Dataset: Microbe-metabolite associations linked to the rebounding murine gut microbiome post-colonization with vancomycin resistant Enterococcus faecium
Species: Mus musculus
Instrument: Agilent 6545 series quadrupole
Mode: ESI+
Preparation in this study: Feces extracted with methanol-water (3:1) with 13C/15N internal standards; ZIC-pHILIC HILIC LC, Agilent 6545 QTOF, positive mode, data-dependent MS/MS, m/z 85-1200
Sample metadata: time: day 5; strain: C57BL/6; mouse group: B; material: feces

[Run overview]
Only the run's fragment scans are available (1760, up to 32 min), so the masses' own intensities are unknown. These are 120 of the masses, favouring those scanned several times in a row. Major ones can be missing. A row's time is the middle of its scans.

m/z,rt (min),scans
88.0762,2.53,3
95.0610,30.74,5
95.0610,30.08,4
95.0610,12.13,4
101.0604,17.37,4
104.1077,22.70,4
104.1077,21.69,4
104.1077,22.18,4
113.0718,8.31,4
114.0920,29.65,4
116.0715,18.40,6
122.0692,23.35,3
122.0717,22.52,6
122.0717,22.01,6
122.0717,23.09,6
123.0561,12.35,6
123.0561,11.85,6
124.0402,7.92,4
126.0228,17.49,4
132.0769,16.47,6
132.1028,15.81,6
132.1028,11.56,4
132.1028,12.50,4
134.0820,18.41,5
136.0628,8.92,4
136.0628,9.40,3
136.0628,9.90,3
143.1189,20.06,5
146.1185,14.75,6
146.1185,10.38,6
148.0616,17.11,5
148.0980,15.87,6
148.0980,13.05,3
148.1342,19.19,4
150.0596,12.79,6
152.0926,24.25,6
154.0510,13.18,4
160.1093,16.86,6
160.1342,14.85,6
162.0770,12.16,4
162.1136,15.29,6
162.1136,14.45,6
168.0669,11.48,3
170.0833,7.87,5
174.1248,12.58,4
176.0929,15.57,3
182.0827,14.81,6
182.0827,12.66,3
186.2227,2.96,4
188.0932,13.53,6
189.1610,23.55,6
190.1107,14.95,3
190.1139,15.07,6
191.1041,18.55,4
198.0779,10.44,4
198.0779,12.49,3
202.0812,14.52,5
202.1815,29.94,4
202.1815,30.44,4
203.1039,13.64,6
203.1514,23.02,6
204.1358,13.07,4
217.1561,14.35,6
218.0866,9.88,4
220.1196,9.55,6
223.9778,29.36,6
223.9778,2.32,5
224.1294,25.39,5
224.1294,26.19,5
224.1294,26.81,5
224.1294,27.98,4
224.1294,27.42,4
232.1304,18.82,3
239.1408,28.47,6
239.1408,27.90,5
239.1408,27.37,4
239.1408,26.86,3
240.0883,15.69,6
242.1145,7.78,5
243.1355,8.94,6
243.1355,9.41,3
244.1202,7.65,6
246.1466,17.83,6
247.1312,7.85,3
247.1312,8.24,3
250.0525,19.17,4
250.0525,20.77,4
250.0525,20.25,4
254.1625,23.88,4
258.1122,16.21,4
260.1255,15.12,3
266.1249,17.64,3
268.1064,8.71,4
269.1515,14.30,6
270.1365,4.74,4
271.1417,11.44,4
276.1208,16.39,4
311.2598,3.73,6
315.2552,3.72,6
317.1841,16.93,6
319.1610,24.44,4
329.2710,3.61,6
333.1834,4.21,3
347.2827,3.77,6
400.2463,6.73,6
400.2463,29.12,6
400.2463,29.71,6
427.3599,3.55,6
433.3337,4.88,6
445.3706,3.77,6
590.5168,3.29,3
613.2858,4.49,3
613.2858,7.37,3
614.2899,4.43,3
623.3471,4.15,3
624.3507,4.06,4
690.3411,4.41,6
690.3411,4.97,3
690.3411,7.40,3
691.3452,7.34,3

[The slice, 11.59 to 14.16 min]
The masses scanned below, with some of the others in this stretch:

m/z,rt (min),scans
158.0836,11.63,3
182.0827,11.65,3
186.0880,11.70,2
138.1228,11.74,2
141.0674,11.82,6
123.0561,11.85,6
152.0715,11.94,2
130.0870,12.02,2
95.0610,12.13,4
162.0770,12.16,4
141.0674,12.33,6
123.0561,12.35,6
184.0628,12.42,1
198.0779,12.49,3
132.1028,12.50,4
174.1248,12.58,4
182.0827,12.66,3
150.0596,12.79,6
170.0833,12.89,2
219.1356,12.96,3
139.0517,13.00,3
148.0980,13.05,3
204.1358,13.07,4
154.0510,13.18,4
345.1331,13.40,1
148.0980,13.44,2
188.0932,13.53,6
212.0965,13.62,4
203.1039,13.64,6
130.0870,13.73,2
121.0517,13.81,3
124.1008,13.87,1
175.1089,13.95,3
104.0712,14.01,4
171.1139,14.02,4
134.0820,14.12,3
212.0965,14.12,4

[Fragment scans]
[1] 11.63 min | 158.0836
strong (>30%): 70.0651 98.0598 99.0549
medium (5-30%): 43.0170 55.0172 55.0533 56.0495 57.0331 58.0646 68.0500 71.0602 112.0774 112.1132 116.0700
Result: Precursor loses CH2O2 to 112.0774.

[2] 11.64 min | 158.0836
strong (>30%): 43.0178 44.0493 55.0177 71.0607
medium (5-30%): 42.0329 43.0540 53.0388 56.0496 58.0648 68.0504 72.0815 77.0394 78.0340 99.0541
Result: Precursor loses C3H2O3 to 72.0815.

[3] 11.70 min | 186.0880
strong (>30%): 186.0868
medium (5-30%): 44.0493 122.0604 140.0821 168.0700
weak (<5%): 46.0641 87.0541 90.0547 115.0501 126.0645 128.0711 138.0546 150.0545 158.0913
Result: Precursor loses CH2O2 to 140.0821, C2H4O2 to 126.0645. Ion C7H12N3O3+, likely [M+H]+ of C7H11N3O3; structure open. Estimated probability 0.88.

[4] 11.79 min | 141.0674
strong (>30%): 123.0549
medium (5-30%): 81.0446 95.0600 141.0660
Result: Precursor loses H2O to 123.0549, C2H4O2 to 81.0446. [M+H]+ of C6H8N2O2; best candidate, uncertain: imidazole propionate, O=C(O)CCc1c[nH]cn1. Estimated probability 0.53. Class: Azoles.
Structure candidates for C6H8N2O2 [M+H]+, most likely first:
- imidazole propionate, O=C(O)CCc1c[nH]cn1: 53%
- 2-(1,2-dihydropyrazin-2-yl)acetic acid, O=C(O)CC1C=NC=CN1: 5%
- none of these: 42%

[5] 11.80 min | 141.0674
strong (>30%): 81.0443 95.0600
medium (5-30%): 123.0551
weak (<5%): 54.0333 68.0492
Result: Precursor loses H2O to 123.0551, CH2O2 to 95.0600, C2H4O2 to 81.0443. [M+H]+ of C6H8N2O2, probably imidazole propionate, O=C(O)CCc1c[nH]cn1. Estimated probability 0.71.
Structure candidates for C6H8N2O2 [M+H]+, most likely first:
- imidazole propionate, O=C(O)CCc1c[nH]cn1: 71%
- none of these: 29%

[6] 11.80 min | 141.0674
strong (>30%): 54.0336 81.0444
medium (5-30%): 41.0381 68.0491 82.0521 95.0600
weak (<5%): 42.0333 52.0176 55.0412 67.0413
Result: Ion C6H9N2O2+, likely [M+H]+ of C6H8N2O2; structure open. Estimated probability 1.00.
Structure candidates for C6H8N2O2 [M+H]+, most likely first:
- imidazole propionate, O=C(O)CCc1c[nH]cn1: 39%
- O=C(O)CC1C=CNC=N1 (in silico): 5%
- 2-(1,2-dihydropyrazin-2-yl)acetic acid, O=C(O)CC1C=NC=CN1: 4%
- none of these: 52%

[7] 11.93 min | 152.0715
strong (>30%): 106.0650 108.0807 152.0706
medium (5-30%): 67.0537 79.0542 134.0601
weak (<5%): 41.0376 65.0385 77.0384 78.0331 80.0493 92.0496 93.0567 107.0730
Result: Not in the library, but it fragments like nicotinic acid (O=C(O)c1cccnc1) offset by +28.0313 = +C2H4. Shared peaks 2, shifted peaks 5. So [M+H]+ of C8H9NO2. The scaffold is a hypothesis.

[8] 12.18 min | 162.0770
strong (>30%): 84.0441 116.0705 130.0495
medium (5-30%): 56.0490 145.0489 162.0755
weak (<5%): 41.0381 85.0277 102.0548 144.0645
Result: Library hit: Glutamic acid gamma methyl ester; C6H11NO4; [M+H]+; C(=O)(CCC(N)C(=O)O)OC.

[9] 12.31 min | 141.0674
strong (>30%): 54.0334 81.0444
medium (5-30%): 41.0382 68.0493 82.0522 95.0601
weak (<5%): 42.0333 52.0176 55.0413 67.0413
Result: Ion C6H9N2O2+, likely [M+H]+ of C6H8N2O2; structure open. Estimated probability 1.00.
Structure candidates for C6H8N2O2 [M+H]+, most likely first:
- imidazole propionate, O=C(O)CCc1c[nH]cn1: 39%
- O=C(O)CC1C=CNC=N1 (in silico): 5%
- 2-(1,2-dihydropyrazin-2-yl)acetic acid, O=C(O)CC1C=NC=CN1: 4%
- none of these: 52%

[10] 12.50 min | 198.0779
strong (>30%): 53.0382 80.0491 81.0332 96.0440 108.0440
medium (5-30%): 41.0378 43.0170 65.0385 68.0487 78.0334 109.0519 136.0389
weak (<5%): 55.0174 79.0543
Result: Ion formula C9H12NO4+; adduct and structure open. Estimated probability 0.94.
Structure candidates for C9H11NO4 [M+H]+, most likely first:
- alapyridaine, CC(C(=O)[O-])[n+]1cc(O)ccc1CO: 13%
- CC(O)C(C(=O)O)n1ccc(=O)cc1 (in silico): 4%
- none of these: 83%

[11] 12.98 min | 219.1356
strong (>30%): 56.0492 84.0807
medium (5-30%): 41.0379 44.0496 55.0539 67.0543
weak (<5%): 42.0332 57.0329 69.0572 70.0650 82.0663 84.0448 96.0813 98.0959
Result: Ion C9H19N2O4+, likely [M+H]+ of C9H18N2O4; structure open. Estimated probability 0.96. Class: Carboxylic acids and derivatives.

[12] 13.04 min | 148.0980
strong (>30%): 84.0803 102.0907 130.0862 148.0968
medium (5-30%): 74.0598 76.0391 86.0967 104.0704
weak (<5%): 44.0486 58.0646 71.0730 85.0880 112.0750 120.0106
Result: Ion formula C6H14NO3+; adduct and structure open. Estimated probability 1.00.

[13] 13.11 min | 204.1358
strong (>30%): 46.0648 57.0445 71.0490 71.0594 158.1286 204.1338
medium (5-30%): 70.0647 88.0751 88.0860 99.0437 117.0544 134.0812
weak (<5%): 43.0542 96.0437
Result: Ion C8H18N3O3+, likely [M+H]+ of C8H17N3O3; structure open. Estimated probability 0.99.

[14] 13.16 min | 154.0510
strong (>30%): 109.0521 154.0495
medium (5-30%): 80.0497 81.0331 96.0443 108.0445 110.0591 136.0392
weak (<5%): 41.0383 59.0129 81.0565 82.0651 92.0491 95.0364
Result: Level 3: related to the [M+H]+ ion of 3-Pyridylacetic acid, O=C(O)Cc1cccnc1, with +O (+15.9949 Da). 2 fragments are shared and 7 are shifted. So [M+H]+ of C7H7NO3. Treat the relationship as a lead only.

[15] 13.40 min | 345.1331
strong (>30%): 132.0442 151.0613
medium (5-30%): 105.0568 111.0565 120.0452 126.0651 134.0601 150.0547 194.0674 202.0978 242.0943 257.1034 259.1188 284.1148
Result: Fragments with one fitting formula: 151.0613 C6H7N4O+. Ranked ion formulas (unconfirmed): C15H17N6O4+ 0.13.

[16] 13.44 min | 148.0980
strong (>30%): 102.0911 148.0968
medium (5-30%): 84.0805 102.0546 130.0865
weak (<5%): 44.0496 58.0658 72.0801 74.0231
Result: Ion formula C6H14NO3+; adduct and structure open. Estimated probability 1.00.

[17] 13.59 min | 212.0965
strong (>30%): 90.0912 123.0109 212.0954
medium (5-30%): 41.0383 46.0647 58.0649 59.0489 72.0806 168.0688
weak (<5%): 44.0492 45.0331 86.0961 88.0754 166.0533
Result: Ion formula C7H18NO4S+; adduct and structure open. Estimated probability 1.00. Class: Organic sulfonic acids and derivatives.

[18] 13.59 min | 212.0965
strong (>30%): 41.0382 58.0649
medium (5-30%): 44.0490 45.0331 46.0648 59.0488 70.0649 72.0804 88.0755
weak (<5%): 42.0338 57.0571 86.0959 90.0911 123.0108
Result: Ion formula C7H18NO4S+; adduct and structure open. Estimated probability 0.98. Class: Organic sulfonic acids and derivatives.

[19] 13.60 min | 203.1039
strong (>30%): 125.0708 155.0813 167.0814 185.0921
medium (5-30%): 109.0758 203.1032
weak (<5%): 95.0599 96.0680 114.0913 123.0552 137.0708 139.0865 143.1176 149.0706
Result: Ion C8H15N2O4+, likely [M+H]+ of C8H14N2O4; structure open. Estimated probability 0.99. Class: Azoles.
Structure candidates for C8H14N2O4 [M+H]+, most likely first:
- Cc1ncc(C(O)C(O)C(O)CO)[nH]1 (in silico): 12%
- Cn1cnc(C(O)C(O)C(O)CO)c1 (in silico): 3%
- none of these: 85%

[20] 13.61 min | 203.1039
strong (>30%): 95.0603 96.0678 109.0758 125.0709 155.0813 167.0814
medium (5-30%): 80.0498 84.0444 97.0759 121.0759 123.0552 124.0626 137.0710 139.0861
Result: Ion C8H15N2O4+, likely [M+H]+ of C8H14N2O4; structure open. Estimated probability 0.88.
Structure candidates for C8H14N2O4 [M+H]+, most likely first:
- Cc1ncc(C(O)C(O)C(O)CO)[nH]1 (in silico): 13%
- Cn1cnc(C(O)C(O)C(O)CO)c1 (in silico): 4%
- none of these: 83%

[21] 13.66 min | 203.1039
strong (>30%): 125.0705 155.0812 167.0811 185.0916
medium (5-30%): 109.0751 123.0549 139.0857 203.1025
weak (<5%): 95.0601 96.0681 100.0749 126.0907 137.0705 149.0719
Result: Ion C8H15N2O4+, likely [M+H]+ of C8H14N2O4; structure open. Estimated probability 0.99. Class: Azoles.
Structure candidates for C8H14N2O4 [M+H]+, most likely first:
- Cc1ncc(C(O)C(O)C(O)CO)[nH]1 (in silico): 12%
- Cn1cnc(C(O)C(O)C(O)CO)c1 (in silico): 3%
- none of these: 85%

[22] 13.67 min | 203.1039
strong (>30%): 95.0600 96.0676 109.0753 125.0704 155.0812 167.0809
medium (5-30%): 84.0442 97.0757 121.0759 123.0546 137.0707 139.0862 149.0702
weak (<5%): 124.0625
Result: Ion C8H15N2O4+, likely [M+H]+ of C8H14N2O4; structure open. Estimated probability 0.88. Class: Azoles.
Structure candidates for C8H14N2O4 [M+H]+, most likely first:
- Cc1ncc(C(O)C(O)C(O)CO)[nH]1 (in silico): 13%
- Cn1cnc(C(O)C(O)C(O)CO)c1 (in silico): 4%
- none of these: 83%

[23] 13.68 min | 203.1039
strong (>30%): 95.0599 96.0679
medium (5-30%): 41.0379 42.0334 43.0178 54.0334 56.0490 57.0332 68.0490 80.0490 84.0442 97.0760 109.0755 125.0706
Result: Ion C8H15N2O4+, likely [M+H]+ of C8H14N2O4; structure open. Estimated probability 0.76.
Structure candidates for C8H14N2O4 [M+H]+, most likely first:
- Cc1ncc(C(O)C(O)C(O)CO)[nH]1 (in silico): 16%
- none of these: 84%

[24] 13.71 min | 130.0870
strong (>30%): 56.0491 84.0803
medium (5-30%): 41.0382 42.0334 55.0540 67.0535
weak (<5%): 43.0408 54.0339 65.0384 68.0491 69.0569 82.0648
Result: Ion C6H12NO2+, likely [M+H]+ of C6H11NO2; structure open. Estimated probability 1.00. Class: Carboxylic acids and derivatives.
Structure candidates for C6H11NO2 [M+H]+, most likely first:
- Pipecolic acid, O=C(O)C1CCCCN1: 42%
- 3-propylaziridine-2-carboxylic acid, CCCC1NC1C(=O)O: 3%
- none of these: 55%

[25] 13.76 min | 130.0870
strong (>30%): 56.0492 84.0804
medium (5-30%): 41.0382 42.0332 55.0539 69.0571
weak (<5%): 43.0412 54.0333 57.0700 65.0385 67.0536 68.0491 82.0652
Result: Ion C6H12NO2+, likely [M+H]+ of C6H11NO2; structure open. Estimated probability 1.00. Class: Carboxylic acids and derivatives.
Structure candidates for C6H11NO2 [M+H]+, most likely first:
- Pipecolic acid, O=C(O)C1CCCCN1: 42%
- 3-propylaziridine-2-carboxylic acid, CCCC1NC1C(=O)O: 3%
- none of these: 55%

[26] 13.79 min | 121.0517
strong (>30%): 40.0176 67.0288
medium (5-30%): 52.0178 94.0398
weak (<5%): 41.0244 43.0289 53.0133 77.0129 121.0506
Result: C5H4N4, seen as [M+H]+. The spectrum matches Purine, c1ncc2nc[nH]c2n1 (MSI level 2).

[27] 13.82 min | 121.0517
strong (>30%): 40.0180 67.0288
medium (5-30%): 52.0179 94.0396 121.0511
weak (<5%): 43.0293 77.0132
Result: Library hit: Purine; C5H4N4; [M+H]+; c1ncc2nc[nH]c2n1. (Imidazopyrimidines)

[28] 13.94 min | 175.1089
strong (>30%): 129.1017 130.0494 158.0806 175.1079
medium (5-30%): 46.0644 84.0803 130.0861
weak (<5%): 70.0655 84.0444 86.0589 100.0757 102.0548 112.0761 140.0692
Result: Ion C7H15N2O3+, likely [M+H]+ of C7H14N2O3; structure open. Estimated probability 0.94. Class: Carboxylic acids and derivatives.
Structure candidates for C7H14N2O3 [M+H]+, most likely first:
- 5-amino-2-(dimethylamino)-5-oxopentanoic acid, CN(C)C(CCC(N)=O)C(=O)O: 7%
- Glutamine, N-ethyl-, CCNC(CCC(N)=O)C(=O)O: 4%
- Theanine, CCNC(=O)CCC(N)C(=O)O: 3%
- none of these: 86%

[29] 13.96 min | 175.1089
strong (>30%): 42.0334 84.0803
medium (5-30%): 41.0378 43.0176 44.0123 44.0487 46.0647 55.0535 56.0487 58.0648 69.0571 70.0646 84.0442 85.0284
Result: Ion C7H15N2O3+, likely [M+H]+ of C7H14N2O3; structure open. Estimated probability 0.95.
Structure candidates for C7H14N2O3 [M+H]+, most likely first:
- 5-amino-2-(dimethylamino)-5-oxopentanoic acid, CN(C)C(CCC(N)=O)C(=O)O: 31%
- Theanine, CCNC(=O)CCC(N)C(=O)O: 4%
- none of these: 65%

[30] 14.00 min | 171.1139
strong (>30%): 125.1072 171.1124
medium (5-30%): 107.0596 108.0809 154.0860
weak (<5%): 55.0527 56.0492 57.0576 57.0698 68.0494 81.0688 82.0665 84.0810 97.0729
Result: Ion C8H15N2O2+, likely [M+H]+ of C8H14N2O2; structure open. Estimated probability 0.89. Class: Carboxylic acids and derivatives.

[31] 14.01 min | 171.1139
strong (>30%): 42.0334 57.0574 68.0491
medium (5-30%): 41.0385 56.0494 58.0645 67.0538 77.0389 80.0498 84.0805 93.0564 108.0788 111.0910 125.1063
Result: Ion formula C8H15N2O2+; adduct and structure open. Estimated probability 0.99.

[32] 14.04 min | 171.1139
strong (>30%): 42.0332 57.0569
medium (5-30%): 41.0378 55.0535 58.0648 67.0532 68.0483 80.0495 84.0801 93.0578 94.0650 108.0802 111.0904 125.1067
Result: Ion C8H15N2O2+, likely [M+H]+ of C8H14N2O2; structure open. Estimated probability 0.95.

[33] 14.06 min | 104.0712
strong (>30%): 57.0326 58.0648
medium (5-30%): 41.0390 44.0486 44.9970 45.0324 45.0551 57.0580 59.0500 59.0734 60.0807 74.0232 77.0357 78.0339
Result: Ion C4H10NO2+, likely [M+H]+ of C4H9NO2; structure open. Estimated probability 0.93.
Structure candidates, most likely first:
- 3-aminoisobutanoic acid, CC(CN)C(=O)O as [M+H]+: 10%
- carboxy(trimethyl)azanium, C[N+](C)(C)C(=O)O as [M]+: 6%
- gamma-Aminobutyric acid, NCCCC(=O)O as [M+H]+: 4%
- none of these: 80%

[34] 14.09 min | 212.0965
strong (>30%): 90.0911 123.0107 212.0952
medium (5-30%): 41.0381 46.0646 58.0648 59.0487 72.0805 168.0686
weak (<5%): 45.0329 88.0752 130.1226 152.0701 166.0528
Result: Ion formula C7H18NO4S+; adduct and structure open. Estimated probability 1.00. Class: Organic sulfonic acids and derivatives.

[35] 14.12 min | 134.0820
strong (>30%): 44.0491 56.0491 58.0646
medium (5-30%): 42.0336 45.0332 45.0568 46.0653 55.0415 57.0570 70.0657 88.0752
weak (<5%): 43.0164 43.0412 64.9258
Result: Ion C5H12NO3+, likely [M+H]+ of C5H11NO3; structure open. Estimated probability 0.99.
Structure candidates for C5H11NO3 [M+H]+, most likely first:
- CN(C)C(CO)C(=O)O: 27%
- none of these: 73%

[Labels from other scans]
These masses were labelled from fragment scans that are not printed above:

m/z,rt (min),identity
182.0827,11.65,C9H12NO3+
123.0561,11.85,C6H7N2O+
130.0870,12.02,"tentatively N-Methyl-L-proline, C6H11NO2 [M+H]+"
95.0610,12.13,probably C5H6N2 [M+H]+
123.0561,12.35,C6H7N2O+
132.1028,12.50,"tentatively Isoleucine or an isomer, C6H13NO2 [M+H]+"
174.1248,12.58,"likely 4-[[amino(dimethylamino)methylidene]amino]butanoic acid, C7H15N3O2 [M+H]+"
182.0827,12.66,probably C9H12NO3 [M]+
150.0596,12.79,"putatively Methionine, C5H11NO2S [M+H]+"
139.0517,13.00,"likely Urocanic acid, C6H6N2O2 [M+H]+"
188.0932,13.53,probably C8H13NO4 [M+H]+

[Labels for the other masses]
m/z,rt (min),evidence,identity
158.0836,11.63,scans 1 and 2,unknown
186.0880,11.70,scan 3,probably C7H11N3O3 [M+H]+
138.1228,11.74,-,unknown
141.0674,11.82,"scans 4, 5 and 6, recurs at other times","likely imidazole propionate, C6H8N2O2 [M+H]+ (perhaps background, or a peak's tail)"
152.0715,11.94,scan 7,probably C8H9NO2 [M+H]+
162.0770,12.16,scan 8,"putatively Glutamic acid gamma methyl ester, C6H11NO4 [M+H]+"
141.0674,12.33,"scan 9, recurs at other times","probably C6H8N2O2 [M+H]+ (perhaps background, or a peak's tail)"
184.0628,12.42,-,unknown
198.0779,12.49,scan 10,C9H12NO4+
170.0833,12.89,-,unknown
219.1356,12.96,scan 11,probably C9H18N2O4 [M+H]+
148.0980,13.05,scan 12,C6H14NO3+
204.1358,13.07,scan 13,probably C8H17N3O3 [M+H]+
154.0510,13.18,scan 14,probably C7H7NO3 [M+H]+
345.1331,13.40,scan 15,unknown
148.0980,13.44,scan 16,C6H14NO3+
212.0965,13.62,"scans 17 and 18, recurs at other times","C7H18NO4S+ (perhaps background, or a peak's tail)"
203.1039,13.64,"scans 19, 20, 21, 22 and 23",probably C8H14N2O4 [M+H]+
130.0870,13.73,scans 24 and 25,probably C6H11NO2 [M+H]+
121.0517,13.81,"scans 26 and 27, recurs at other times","putatively Purine, C5H4N4 [M+H]+ (perhaps background, or a peak's tail)"
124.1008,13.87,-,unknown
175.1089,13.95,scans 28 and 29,probably C7H14N2O3 [M+H]+
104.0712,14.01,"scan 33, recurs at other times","probably C4H9NO2 [M+H]+ (perhaps background, or a peak's tail)"
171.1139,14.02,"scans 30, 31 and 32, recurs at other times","probably C8H14N2O2 [M+H]+ (perhaps background, or a peak's tail)"
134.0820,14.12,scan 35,probably C5H11NO3 [M+H]+
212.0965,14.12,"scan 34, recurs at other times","C7H18NO4S+ (perhaps background, or a peak's tail)"